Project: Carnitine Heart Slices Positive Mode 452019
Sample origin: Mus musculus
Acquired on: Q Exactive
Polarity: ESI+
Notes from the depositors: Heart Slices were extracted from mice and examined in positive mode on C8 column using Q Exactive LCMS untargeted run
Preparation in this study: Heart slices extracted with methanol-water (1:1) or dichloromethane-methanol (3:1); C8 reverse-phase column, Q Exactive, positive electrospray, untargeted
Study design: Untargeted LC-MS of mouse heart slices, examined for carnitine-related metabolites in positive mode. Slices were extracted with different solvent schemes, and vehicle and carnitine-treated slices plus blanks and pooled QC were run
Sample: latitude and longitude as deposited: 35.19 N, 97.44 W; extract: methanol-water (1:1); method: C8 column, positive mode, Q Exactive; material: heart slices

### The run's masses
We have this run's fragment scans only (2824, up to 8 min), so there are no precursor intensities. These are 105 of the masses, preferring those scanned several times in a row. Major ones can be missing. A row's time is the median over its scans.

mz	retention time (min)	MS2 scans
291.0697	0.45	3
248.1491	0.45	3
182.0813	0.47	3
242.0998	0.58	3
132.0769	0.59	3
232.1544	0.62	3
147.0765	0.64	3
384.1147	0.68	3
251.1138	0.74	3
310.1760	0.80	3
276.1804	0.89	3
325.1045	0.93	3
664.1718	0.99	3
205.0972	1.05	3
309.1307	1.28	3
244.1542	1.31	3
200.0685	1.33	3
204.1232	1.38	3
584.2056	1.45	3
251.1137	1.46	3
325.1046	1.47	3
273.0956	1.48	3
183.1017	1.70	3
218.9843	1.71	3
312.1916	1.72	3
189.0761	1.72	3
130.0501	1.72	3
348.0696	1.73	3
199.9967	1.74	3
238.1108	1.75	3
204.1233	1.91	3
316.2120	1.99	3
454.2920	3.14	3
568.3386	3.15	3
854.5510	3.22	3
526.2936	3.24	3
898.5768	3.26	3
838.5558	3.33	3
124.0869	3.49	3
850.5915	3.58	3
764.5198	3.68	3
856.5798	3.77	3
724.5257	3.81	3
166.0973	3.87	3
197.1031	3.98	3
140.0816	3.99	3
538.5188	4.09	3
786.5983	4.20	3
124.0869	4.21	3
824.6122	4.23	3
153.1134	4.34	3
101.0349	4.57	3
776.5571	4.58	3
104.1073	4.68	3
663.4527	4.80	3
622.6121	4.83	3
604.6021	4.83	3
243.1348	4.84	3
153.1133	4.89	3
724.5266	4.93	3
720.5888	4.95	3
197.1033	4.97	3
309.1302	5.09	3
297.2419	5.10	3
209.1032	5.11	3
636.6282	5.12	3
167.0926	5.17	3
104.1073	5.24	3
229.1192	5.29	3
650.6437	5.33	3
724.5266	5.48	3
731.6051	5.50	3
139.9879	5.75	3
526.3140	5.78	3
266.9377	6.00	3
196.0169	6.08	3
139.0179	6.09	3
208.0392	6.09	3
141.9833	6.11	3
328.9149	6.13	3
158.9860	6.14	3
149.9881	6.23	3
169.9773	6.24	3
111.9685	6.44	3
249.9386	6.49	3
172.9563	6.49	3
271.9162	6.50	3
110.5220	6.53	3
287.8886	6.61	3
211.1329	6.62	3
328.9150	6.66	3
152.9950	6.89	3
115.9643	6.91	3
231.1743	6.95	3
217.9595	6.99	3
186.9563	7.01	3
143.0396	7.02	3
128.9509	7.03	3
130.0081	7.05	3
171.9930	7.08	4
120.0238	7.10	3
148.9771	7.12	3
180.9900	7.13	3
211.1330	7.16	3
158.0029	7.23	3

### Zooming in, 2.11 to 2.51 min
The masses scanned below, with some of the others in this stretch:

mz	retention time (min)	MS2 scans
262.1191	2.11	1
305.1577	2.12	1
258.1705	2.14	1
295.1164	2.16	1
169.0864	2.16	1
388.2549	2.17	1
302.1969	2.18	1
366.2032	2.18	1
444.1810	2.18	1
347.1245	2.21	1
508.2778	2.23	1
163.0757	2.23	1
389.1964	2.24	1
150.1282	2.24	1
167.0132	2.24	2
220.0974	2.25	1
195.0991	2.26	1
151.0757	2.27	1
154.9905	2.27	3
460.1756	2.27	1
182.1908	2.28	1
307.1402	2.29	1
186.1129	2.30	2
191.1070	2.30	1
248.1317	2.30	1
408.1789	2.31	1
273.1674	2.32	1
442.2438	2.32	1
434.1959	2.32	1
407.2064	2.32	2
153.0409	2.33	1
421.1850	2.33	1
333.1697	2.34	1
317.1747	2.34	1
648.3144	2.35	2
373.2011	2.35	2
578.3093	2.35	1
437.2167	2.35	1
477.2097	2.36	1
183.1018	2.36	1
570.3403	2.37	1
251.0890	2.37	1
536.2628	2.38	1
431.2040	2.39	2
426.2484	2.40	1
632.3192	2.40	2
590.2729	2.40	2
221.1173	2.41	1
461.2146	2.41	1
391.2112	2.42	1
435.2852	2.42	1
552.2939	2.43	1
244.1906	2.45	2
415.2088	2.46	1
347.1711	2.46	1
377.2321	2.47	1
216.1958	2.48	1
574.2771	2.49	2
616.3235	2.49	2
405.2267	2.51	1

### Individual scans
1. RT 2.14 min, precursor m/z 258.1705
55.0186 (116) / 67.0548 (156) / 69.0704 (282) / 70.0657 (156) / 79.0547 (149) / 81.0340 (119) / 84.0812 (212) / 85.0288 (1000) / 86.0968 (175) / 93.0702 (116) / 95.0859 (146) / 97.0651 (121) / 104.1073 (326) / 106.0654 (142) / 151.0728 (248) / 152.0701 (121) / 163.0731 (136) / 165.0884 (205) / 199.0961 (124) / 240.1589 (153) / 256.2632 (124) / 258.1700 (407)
acylcarnitine; CAR 6:1; C13H23NO4; [M+H]+.
Peaks: 55.0186 C3H3O+ | 67.0548 C5H7+ | 69.0704 C5H9+ | 70.0657 C4H8N+ | 79.0547 C6H7+ | 81.0340 C5H5O+ | 84.0812 C5H10N+ | 85.0288 C4H5O2+ | 86.0968 C5H12N+ | 93.0702 C7H9+ | 95.0859 C7H11+ | 97.0651 C6H9O+ | 104.1073 C5H14NO+ | 106.0654 C7H8N+ | 199.0961 C10H15O4+ (C3H9N lost) | 240.1589 C13H22NO3+ (H2O lost) | 258.1700 C13H24NO4+ precursor

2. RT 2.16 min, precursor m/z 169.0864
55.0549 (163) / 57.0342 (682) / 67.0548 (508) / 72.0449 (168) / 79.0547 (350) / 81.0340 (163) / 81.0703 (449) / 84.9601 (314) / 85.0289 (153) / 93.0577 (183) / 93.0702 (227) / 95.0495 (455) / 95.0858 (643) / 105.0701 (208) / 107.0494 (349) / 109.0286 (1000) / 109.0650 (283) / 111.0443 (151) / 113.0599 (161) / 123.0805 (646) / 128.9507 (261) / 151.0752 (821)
The ion is C9H13O3+. Estimated probability 0.92.
Peaks: 55.0549 C4H7+ | 57.0342 C3H5O+ | 67.0548 C5H7+ | 79.0547 C6H7+ (C3H6O3 lost) | 81.0340 C5H5O+ (C4H8O2 lost) | 81.0703 C6H9+ (C3H4O3 lost) | 85.0289 C4H5O2+ (C5H8O lost) | 93.0702 C7H9+ (C2H4O3 lost) | 95.0495 C6H7O+ (C3H6O2 lost) | 95.0858 C7H11+ (C2H2O3 lost) | 105.0701 C8H9+ (CH2O2 + H2O lost) | 107.0494 C7H7O+ (C2H6O2 lost) | 109.0286 C6H5O2+ (C3H8O lost) | 109.0650 C7H9O+ (C2H4O2 lost) | 111.0443 C6H7O2+ (C3H6O lost) | 113.0599 C6H9O2+ (C3H4O lost) | 123.0805 C8H11O+ (CH2O2 lost) | 151.0752 C9H11O2+ (H2O lost)

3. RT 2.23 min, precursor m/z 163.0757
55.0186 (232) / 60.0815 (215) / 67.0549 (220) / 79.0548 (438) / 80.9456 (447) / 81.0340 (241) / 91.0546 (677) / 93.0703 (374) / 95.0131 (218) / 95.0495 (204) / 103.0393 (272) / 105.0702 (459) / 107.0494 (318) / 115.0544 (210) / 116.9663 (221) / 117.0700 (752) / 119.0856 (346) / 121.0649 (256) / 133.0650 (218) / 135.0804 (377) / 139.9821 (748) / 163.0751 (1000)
The ion is C10H11O2+. Estimated probability 0.91.
Peaks: 55.0186 C3H3O+ | 67.0549 C5H7+ (C5H4O2 lost) | 79.0548 C6H7+ (C4H4O2 lost) | 81.0340 C5H5O+ (C5H6O lost) | 91.0546 C7H7+ (C3H4O2 lost) | 93.0703 C7H9+ (C3H2O2 lost) | 95.0131 C5H3O2+ (C5H8 lost) | 95.0495 C6H7O+ (C4H4O lost) | 105.0702 C8H9+ (C2H2O2 lost) | 107.0494 C7H7O+ (C3H4O lost) | 115.0544 C9H7+ (CH4O2 lost) | 117.0700 C9H9+ (CH2O2 lost) | 119.0856 C9H11+ (CO2 lost) | 121.0649 C8H9O+ (C2H2O lost) | 133.0650 C9H9O+ (CH2O lost) | 135.0804 C9H11O+ (CO lost) | 163.0751 C10H11O2+ precursor

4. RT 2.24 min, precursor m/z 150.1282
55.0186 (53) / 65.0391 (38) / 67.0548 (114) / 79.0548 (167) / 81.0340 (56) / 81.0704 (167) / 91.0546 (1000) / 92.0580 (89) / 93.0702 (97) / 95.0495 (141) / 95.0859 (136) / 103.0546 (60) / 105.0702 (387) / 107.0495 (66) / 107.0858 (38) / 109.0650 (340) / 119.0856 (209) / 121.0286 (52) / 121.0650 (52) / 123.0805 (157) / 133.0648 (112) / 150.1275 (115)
The ion is C10H16N+. Estimated probability 0.93.
Peaks: 67.0548 C5H7+ (C5H9N lost) | 79.0548 C6H7+ (C4H9N lost) | 81.0704 C6H9+ (C4H7N lost) | 91.0546 C7H7+ (C3H9N lost) | 93.0702 C7H9+ (C3H7N lost) | 95.0859 C7H11+ (C3H5N lost) | 105.0702 C8H9+ (C2H7N lost) | 119.0856 C9H11+ (CH5N lost) | 150.1275 C10H16N+ precursor

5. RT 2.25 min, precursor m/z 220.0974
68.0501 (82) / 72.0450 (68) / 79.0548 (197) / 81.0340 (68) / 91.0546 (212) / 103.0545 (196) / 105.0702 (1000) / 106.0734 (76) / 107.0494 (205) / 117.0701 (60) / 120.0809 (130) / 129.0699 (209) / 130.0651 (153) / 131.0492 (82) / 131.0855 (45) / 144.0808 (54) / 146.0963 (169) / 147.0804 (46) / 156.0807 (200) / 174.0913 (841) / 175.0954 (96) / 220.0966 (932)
The ion is C12H14NO3+. Estimated probability 0.99.
Peaks: 68.0501 C4H6N+ | 72.0450 C3H6NO+ | 79.0548 C6H7+ | 81.0340 C5H5O+ | 91.0546 C7H7+ | 103.0545 C8H7+ | 105.0702 C8H9+ | 107.0494 C7H7O+ | 117.0701 C9H9+ | 120.0809 C8H10N+ | 129.0699 C10H9+ (C2H5NO3 lost) | 130.0651 C9H8N+ (C3H6O3 lost) | 131.0492 C9H7O+ (C3H7NO2 lost) | 131.0855 C10H11+ (C2H3NO3 lost) | 144.0808 C10H10N+ (C2H4O3 lost) | 146.0963 C10H12N+ (C2H2O3 lost) | 147.0804 C10H11O+ (C2H3NO2 lost) | 156.0807 C11H10N+ (CH2O2 + H2O lost) | 174.0913 C11H12NO+ (CH2O2 lost) | 220.0966 C12H14NO3+ precursor

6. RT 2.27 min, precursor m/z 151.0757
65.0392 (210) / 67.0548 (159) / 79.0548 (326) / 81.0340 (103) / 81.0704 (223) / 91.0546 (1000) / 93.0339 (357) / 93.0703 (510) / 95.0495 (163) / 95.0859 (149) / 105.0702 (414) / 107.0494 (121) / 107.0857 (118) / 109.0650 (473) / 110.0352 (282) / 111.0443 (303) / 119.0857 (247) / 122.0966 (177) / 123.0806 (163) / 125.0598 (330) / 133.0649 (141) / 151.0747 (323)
The ion is C9H11O2+. Estimated probability 0.92.
Peaks: 65.0392 C5H5+ (C4H6O2 lost) | 67.0548 C5H7+ (C4H4O2 lost) | 79.0548 C6H7+ (C3H4O2 lost) | 81.0340 C5H5O+ (C4H6O lost) | 81.0704 C6H9+ (C3H2O2 lost) | 91.0546 C7H7+ (C2H4O2 lost) | 93.0339 C6H5O+ (C3H6O lost) | 93.0703 C7H9+ (C2H2O2 lost) | 95.0495 C6H7O+ (C3H4O lost) | 95.0859 C7H11+ (C2O2 lost) | 105.0702 C8H9+ (CH2O2 lost) | 107.0494 C7H7O+ (C2H4O lost) | 107.0857 C8H11+ (CO2 lost) | 109.0650 C7H9O+ (C2H2O lost) | 111.0443 C6H7O2+ (C3H4 lost) | 123.0806 C8H11O+ (CO lost) | 125.0598 C7H9O2+ (C2H2 lost) | 133.0649 C9H9O+ (H2O lost) | 151.0747 C9H11O2+ precursor

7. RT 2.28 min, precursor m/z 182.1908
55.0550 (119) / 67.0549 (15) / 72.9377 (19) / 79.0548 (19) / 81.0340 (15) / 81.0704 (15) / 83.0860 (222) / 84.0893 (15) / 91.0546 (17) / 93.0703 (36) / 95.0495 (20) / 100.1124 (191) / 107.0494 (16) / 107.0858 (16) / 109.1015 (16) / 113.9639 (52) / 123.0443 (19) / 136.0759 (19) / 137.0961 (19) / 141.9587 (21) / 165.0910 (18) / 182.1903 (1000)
The ion is C12H24N+. Estimated probability 1.00.
Peaks: 55.0550 C4H7+ | 67.0549 C5H7+ | 79.0548 C6H7+ | 81.0704 C6H9+ | 83.0860 C6H11+ (C6H13N lost) | 93.0703 C7H9+ | 100.1124 C6H14N+ (C6H10 lost) | 109.1015 C8H13+ (C4H11N lost) | 182.1903 C12H24N+ precursor

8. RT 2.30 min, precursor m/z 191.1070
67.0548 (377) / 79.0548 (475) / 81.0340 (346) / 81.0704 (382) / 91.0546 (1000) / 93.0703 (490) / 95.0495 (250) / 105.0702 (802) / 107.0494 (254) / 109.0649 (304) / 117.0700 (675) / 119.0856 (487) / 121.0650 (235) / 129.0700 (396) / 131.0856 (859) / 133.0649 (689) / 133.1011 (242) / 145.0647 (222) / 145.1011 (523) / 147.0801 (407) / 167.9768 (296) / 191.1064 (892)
Precursor loses CH2O2 to 145.1011, C2H6O to 145.0647, C2H4O2 to 131.0856. Small ions: 145.1011 C11H13+, 133.1011 C10H13+, 131.0856 C10H11+, 129.0700 C10H9+, 121.0650 C8H9O+, 119.0856 C9H11+, 117.0700 C9H9+, 107.0494 C7H7O+, 105.0702 C8H9+, 95.0495 C6H7O+, 93.0703 C7H9+, 91.0546 C7H7+, 81.0704 C6H9+, 81.0340 C5H5O+, 79.0548 C6H7+, 67.0548 C5H7+. Possible markers: 91.0546 (benzyl or tropylium).

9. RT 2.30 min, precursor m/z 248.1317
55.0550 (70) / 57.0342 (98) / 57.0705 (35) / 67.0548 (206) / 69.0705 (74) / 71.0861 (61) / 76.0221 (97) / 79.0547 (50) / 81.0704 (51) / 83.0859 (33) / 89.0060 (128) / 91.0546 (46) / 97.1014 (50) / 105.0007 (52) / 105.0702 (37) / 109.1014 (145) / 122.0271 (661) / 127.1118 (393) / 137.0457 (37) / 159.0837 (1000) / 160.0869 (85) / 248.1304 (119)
Likely formula C11H21NO3S ([M+H]+, ion C11H22NO3S+). Estimated probability 0.98. Likely class: Carboxylic acids and derivatives.
Peaks: 55.0550 C4H7+ | 57.0342 C3H5O+ | 67.0548 C5H7+ | 69.0705 C5H9+ | 71.0861 C5H11+ | 76.0221 C2H6NS+ | 79.0547 C6H7+ | 81.0704 C6H9+ | 89.0060 C3H5OS+ | 91.0546 C7H7+ | 97.1014 C7H13+ | 105.0007 C3H5O2S+ | 109.1014 C8H13+ | 122.0271 C3H8NO2S+ | 127.1118 C8H15O+ | 159.0837 C8H15OS+ (C3H7NO2 lost) | 248.1304 C11H22NO3S+ precursor
Ranked candidates for C11H21NO3S [M+H]+: CCCCCC(=O)CCSCC(N)C(=O)O (in silico), p=16% | none of these, p=84%

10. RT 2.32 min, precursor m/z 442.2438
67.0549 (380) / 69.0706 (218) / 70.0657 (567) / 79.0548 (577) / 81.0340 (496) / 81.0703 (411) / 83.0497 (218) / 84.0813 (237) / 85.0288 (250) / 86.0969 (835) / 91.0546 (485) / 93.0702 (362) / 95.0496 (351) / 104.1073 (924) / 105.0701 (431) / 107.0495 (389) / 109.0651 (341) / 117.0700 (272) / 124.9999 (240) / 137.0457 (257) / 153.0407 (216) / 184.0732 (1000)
Formula candidates: C22H36NO8+ 0.59. If C22H36NO8+: fragments: 153.0407 C4H9O6+, 137.0457 C4H9O5+, 117.0700 C9H9+, 109.0651 C7H9O+, 107.0495 C7H7O+, 105.0701 C8H9+, 95.0496 C6H7O+, 93.0702 C7H9+, 91.0546 C7H7+, 85.0288 C4H5O2+, 83.0497 C5H7O+, 81.0703 C6H9+, 81.0340 C5H5O+, 79.0548 C6H7+, 69.0706 C5H9+, 67.0549 C5H7+.

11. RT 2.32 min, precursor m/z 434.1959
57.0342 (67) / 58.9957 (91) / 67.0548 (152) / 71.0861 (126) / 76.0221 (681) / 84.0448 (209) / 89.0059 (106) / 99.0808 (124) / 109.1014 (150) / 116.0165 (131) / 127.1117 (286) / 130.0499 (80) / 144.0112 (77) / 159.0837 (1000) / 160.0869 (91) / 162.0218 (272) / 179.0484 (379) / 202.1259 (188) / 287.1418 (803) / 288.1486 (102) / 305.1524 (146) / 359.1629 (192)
Likely formula C18H31N3O7S ([M+H]+, ion C18H32N3O7S+). Estimated probability 0.97.
Peaks: 57.0342 C3H5O+ | 58.9957 C2H3S+ | 67.0548 C5H7+ | 71.0861 C5H11+ | 76.0221 C2H6NS+ | 84.0448 C4H6NO+ | 89.0059 C3H5OS+ | 99.0808 C6H11O+ | 109.1014 C8H13+ | 116.0165 C4H6NOS+ | 127.1117 C8H15O+ | 130.0499 C5H8NO3+ | 144.0112 C5H6NO2S+ | 159.0837 C8H15OS+ | 179.0484 C5H11N2O3S+ | 202.1259 C10H20NOS+ | 287.1418 C13H23N2O3S+ | 288.1486 C16H20N2O3+• | 305.1524 C13H25N2O4S+ | 359.1629 C16H27N2O5S+ (C2H5NO2 lost)
Ranked candidates for C18H31N3O7S [M+H]+: CCCCCC(=O)CCSCC(NC(=O)CCC(N)C(=O)O)C(=O)NCC(=O)O (in silico), p=21% | none of these, p=79%

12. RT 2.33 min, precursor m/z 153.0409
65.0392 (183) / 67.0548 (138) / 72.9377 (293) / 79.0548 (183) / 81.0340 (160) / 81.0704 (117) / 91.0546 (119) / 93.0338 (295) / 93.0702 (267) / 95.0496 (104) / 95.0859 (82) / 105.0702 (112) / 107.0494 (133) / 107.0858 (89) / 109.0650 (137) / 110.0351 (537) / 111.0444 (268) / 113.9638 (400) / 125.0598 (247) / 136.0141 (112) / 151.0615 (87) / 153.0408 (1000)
Ion formula probably C5H5N4O2+. This scan alone may not settle the call. Much of the strong signal is not assigned to this ion.

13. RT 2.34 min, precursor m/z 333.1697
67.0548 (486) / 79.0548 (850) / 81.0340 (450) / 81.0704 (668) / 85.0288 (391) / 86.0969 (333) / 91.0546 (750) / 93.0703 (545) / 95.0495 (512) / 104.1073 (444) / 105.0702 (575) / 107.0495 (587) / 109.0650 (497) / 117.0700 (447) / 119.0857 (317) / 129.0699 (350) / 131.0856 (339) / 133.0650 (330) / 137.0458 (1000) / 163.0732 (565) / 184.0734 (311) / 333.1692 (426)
Small ions: 131.0856 C10H11+, 129.0699 C10H9+, 119.0857 C9H11+, 117.0700 C9H9+, 107.0495 C7H7O+, 105.0702 C8H9+, 104.1073 C5H14NO+, 95.0495 C6H7O+, 93.0703 C7H9+, 91.0546 C7H7+, 86.0969 C5H12N+, 85.0288 C4H5O2+, 81.0704 C6H9+, 81.0340 C5H5O+, 79.0548 C6H7+, 67.0548 C5H7+. Possible markers: 104.1073 (choline), 91.0546 (benzyl or tropylium).

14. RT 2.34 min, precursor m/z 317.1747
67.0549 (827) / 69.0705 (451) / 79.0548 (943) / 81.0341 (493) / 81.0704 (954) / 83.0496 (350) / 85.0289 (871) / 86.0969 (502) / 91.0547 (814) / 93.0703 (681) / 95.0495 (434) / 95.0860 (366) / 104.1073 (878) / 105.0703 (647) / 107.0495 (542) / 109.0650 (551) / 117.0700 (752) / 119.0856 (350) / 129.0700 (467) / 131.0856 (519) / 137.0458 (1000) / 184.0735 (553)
Small ions: 131.0856 C10H11+, 129.0700 C10H9+, 119.0856 C9H11+, 117.0700 C9H9+, 109.0650 C7H9O+, 107.0495 C7H7O+, 105.0703 C8H9+, 104.1073 C5H14NO+, 95.0860 C7H11+, 95.0495 C6H7O+, 93.0703 C7H9+, 91.0547 C7H7+, 86.0969 C5H12N+, 85.0289 C4H5O2+, 83.0496 C5H7O+, 81.0704 C6H9+, 81.0341 C5H5O+, 79.0548 C6H7+, 69.0705 C5H9+, 67.0549 C5H7+. Possible markers: 104.1073 (choline), 91.0547 (benzyl or tropylium).

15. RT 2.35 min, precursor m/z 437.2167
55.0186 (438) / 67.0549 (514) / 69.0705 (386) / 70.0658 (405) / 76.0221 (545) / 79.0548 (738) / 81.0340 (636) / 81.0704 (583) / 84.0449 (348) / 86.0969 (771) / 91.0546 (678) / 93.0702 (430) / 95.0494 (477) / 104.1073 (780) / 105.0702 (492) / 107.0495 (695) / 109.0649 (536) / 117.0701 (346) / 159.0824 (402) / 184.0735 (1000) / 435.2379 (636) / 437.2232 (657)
Small ions: 117.0701 C9H9+, 107.0495 C7H7O+, 105.0702 C8H9+, 104.1073 C5H14NO+, 95.0494 C6H7O+, 93.0702 C7H9+, 91.0546 C7H7+, 86.0969 C5H12N+, 84.0449 C4H6NO+, 81.0704 C6H9+, 81.0340 C5H5O+, 79.0548 C6H7+, 70.0658 C4H8N+, 69.0705 C5H9+, 67.0549 C5H7+, 55.0186 C3H3O+. Possible markers: 104.1073 (choline), 91.0546 (benzyl or tropylium), 84.0449 (glutamate or glutamine fragment).

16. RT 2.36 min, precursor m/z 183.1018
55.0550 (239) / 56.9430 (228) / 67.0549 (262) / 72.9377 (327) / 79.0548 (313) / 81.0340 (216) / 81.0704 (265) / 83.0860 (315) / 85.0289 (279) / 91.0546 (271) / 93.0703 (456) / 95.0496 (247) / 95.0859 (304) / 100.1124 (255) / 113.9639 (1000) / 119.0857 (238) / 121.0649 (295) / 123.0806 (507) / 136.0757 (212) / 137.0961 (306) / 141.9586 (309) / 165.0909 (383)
Precursor loses H2O to 165.0909, CH2O2 to 137.0961, C2H4O2 to 123.0806, CH2O2 + H2O to 119.0857. Small ions: 119.0857 C9H11+, 95.0859 C7H11+, 95.0496 C6H7O+, 93.0703 C7H9+, 91.0546 C7H7+, 85.0289 C4H5O2+, 83.0860 C6H11+, 81.0704 C6H9+, 81.0340 C5H5O+, 79.0548 C6H7+, 67.0549 C5H7+, 55.0550 C4H7+. Possible markers: 91.0546 (benzyl or tropylium).

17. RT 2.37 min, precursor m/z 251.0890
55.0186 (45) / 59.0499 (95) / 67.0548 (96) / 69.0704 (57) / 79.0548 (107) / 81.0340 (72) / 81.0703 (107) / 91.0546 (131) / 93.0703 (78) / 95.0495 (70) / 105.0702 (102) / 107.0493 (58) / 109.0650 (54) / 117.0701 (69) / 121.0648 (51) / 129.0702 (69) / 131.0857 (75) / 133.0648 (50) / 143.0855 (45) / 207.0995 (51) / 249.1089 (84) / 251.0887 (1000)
The ion is C11H16NaO5+. This ion alone may not settle the call. Estimated probability 0.95.
Peaks: 55.0186 C3H3O+ | 59.0499 C3H7O+ | 67.0548 C5H7+ | 69.0704 C5H9+ | 79.0548 C6H7+ | 81.0340 C5H5O+ | 81.0703 C6H9+ | 91.0546 C7H7+ | 93.0703 C7H9+ | 95.0495 C6H7O+ | 105.0702 C8H9+ | 107.0493 C7H7O+ | 109.0650 C7H9O+ | 117.0701 C9H9+ | 121.0648 C8H9O+ | 129.0702 C10H9+ | 131.0857 C10H11+ | 133.0648 C9H9O+ | 207.0995 C10H16NaO3+ (CO2 lost) | 251.0887 C11H16NaO5+ precursor

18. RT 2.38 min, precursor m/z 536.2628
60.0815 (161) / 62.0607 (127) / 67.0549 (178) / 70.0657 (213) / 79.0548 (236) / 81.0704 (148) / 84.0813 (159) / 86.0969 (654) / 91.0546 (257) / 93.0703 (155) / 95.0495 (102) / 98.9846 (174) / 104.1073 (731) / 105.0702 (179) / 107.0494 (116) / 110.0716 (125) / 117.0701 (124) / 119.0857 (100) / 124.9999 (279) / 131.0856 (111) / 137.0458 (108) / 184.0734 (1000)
Small ions: 131.0856 C10H11+, 119.0857 C9H11+, 117.0701 C9H9+, 110.0716 C5H8N3+, 107.0494 C7H7O+, 105.0702 C8H9+, 104.1073 C5H14NO+, 95.0495 C6H7O+, 93.0703 C7H9+, 91.0546 C7H7+, 86.0969 C5H12N+, 84.0813 C5H10N+, 81.0704 C6H9+, 79.0548 C6H7+, 70.0657 C4H8N+, 67.0549 C5H7+, 62.0607 C2H8NO+, 60.0815 C3H10N+. Possible markers: 104.1073 (choline), 91.0546 (benzyl or tropylium), 84.0813 (lysine or pipecolate immonium).

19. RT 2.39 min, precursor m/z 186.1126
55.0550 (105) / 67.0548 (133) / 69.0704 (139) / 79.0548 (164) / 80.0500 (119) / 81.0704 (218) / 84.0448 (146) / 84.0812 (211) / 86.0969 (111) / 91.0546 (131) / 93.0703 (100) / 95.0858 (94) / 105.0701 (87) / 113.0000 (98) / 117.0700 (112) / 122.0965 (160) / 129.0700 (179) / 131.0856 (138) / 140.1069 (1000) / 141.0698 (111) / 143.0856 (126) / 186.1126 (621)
The ion is C9H16NO3+. Estimated probability 0.99.
Peaks: 55.0550 C4H7+ | 67.0548 C5H7+ | 69.0704 C5H9+ | 79.0548 C6H7+ | 80.0500 C5H6N+ | 81.0704 C6H9+ | 84.0448 C4H6NO+ | 84.0812 C5H10N+ | 86.0969 C5H12N+ | 91.0546 C7H7+ | 93.0703 C7H9+ (C2H7NO3 lost) | 95.0858 C7H11+ (C2H5NO3 lost) | 105.0701 C8H9+ | 122.0965 C8H12N+ (CH2O2 + H2O lost) | 140.1069 C8H14NO+ (CH2O2 lost) | 186.1126 C9H16NO3+ precursor

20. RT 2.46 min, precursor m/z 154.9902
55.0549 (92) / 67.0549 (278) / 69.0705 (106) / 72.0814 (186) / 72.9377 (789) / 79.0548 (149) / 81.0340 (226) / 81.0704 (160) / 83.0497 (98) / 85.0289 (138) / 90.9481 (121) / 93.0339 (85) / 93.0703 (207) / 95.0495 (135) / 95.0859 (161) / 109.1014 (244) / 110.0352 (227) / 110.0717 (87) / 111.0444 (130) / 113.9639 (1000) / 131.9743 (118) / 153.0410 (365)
Probably not a sample metabolite as such: iron adduct ion, FeC4H7N2O+. Estimated probability 0.94.

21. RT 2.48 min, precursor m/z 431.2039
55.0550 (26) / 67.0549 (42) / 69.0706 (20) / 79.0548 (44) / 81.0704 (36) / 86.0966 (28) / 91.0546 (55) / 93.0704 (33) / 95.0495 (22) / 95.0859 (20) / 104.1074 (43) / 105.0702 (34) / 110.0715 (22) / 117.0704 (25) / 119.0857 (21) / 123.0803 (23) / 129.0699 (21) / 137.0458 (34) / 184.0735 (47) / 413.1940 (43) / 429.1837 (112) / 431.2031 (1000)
Precursor loses H2O to 413.1940. Small ions: 129.0699 C10H9+, 119.0857 C9H11+, 117.0704 C9H9+, 110.0715 C5H8N3+, 105.0702 C8H9+, 104.1074 C5H14NO+, 95.0859 C7H11+, 95.0495 C6H7O+, 93.0704 C7H9+, 91.0546 C7H7+, 86.0966 C5H12N+, 81.0704 C6H9+, 79.0548 C6H7+, 69.0706 C5H9+, 67.0549 C5H7+, 55.0550 C4H7+. Possible markers: 110.0715 (histidine immonium), 104.1074 (choline), 91.0546 (benzyl or tropylium).

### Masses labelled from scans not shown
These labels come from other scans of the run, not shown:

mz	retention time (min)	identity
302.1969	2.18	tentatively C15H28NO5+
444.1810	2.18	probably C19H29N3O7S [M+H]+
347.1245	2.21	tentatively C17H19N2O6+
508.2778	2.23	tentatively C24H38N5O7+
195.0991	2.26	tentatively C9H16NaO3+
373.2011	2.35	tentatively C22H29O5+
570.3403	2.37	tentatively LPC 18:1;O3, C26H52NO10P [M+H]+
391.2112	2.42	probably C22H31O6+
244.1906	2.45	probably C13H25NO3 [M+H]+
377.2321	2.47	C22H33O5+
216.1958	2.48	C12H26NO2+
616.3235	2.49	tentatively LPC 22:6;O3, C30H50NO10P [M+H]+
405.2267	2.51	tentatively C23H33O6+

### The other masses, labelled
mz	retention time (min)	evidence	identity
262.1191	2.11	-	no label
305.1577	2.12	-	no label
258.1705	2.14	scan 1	CAR 6:1, C13H23NO4 [M+H]+
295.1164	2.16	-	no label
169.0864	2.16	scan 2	C9H13O3+
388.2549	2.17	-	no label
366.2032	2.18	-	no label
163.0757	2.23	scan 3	C10H11O2+
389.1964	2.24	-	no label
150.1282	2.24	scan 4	C10H16N+
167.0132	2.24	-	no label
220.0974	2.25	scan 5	C12H14NO3+
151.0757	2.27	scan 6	C9H11O2+
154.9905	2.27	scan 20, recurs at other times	probably an iron adduct ion (perhaps background, or a peak's tail)
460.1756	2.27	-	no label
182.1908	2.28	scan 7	C12H24N+
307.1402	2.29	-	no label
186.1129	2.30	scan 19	C9H16NO3+
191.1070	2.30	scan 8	no label
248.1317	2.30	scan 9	probably C11H21NO3S [M+H]+
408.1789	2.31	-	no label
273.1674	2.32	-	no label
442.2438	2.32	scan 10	no label
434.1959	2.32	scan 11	probably C18H31N3O7S [M+H]+
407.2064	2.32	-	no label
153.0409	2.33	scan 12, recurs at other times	tentatively C5H5N4O2+ (the spectrum may be mixed) (perhaps background, or a peak's tail)
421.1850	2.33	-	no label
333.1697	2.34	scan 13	no label
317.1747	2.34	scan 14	no label
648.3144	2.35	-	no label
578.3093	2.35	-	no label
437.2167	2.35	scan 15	no label
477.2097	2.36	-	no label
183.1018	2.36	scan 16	no label
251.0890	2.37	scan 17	probably C11H16NaO5+
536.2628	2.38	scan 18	no label
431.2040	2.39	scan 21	no label
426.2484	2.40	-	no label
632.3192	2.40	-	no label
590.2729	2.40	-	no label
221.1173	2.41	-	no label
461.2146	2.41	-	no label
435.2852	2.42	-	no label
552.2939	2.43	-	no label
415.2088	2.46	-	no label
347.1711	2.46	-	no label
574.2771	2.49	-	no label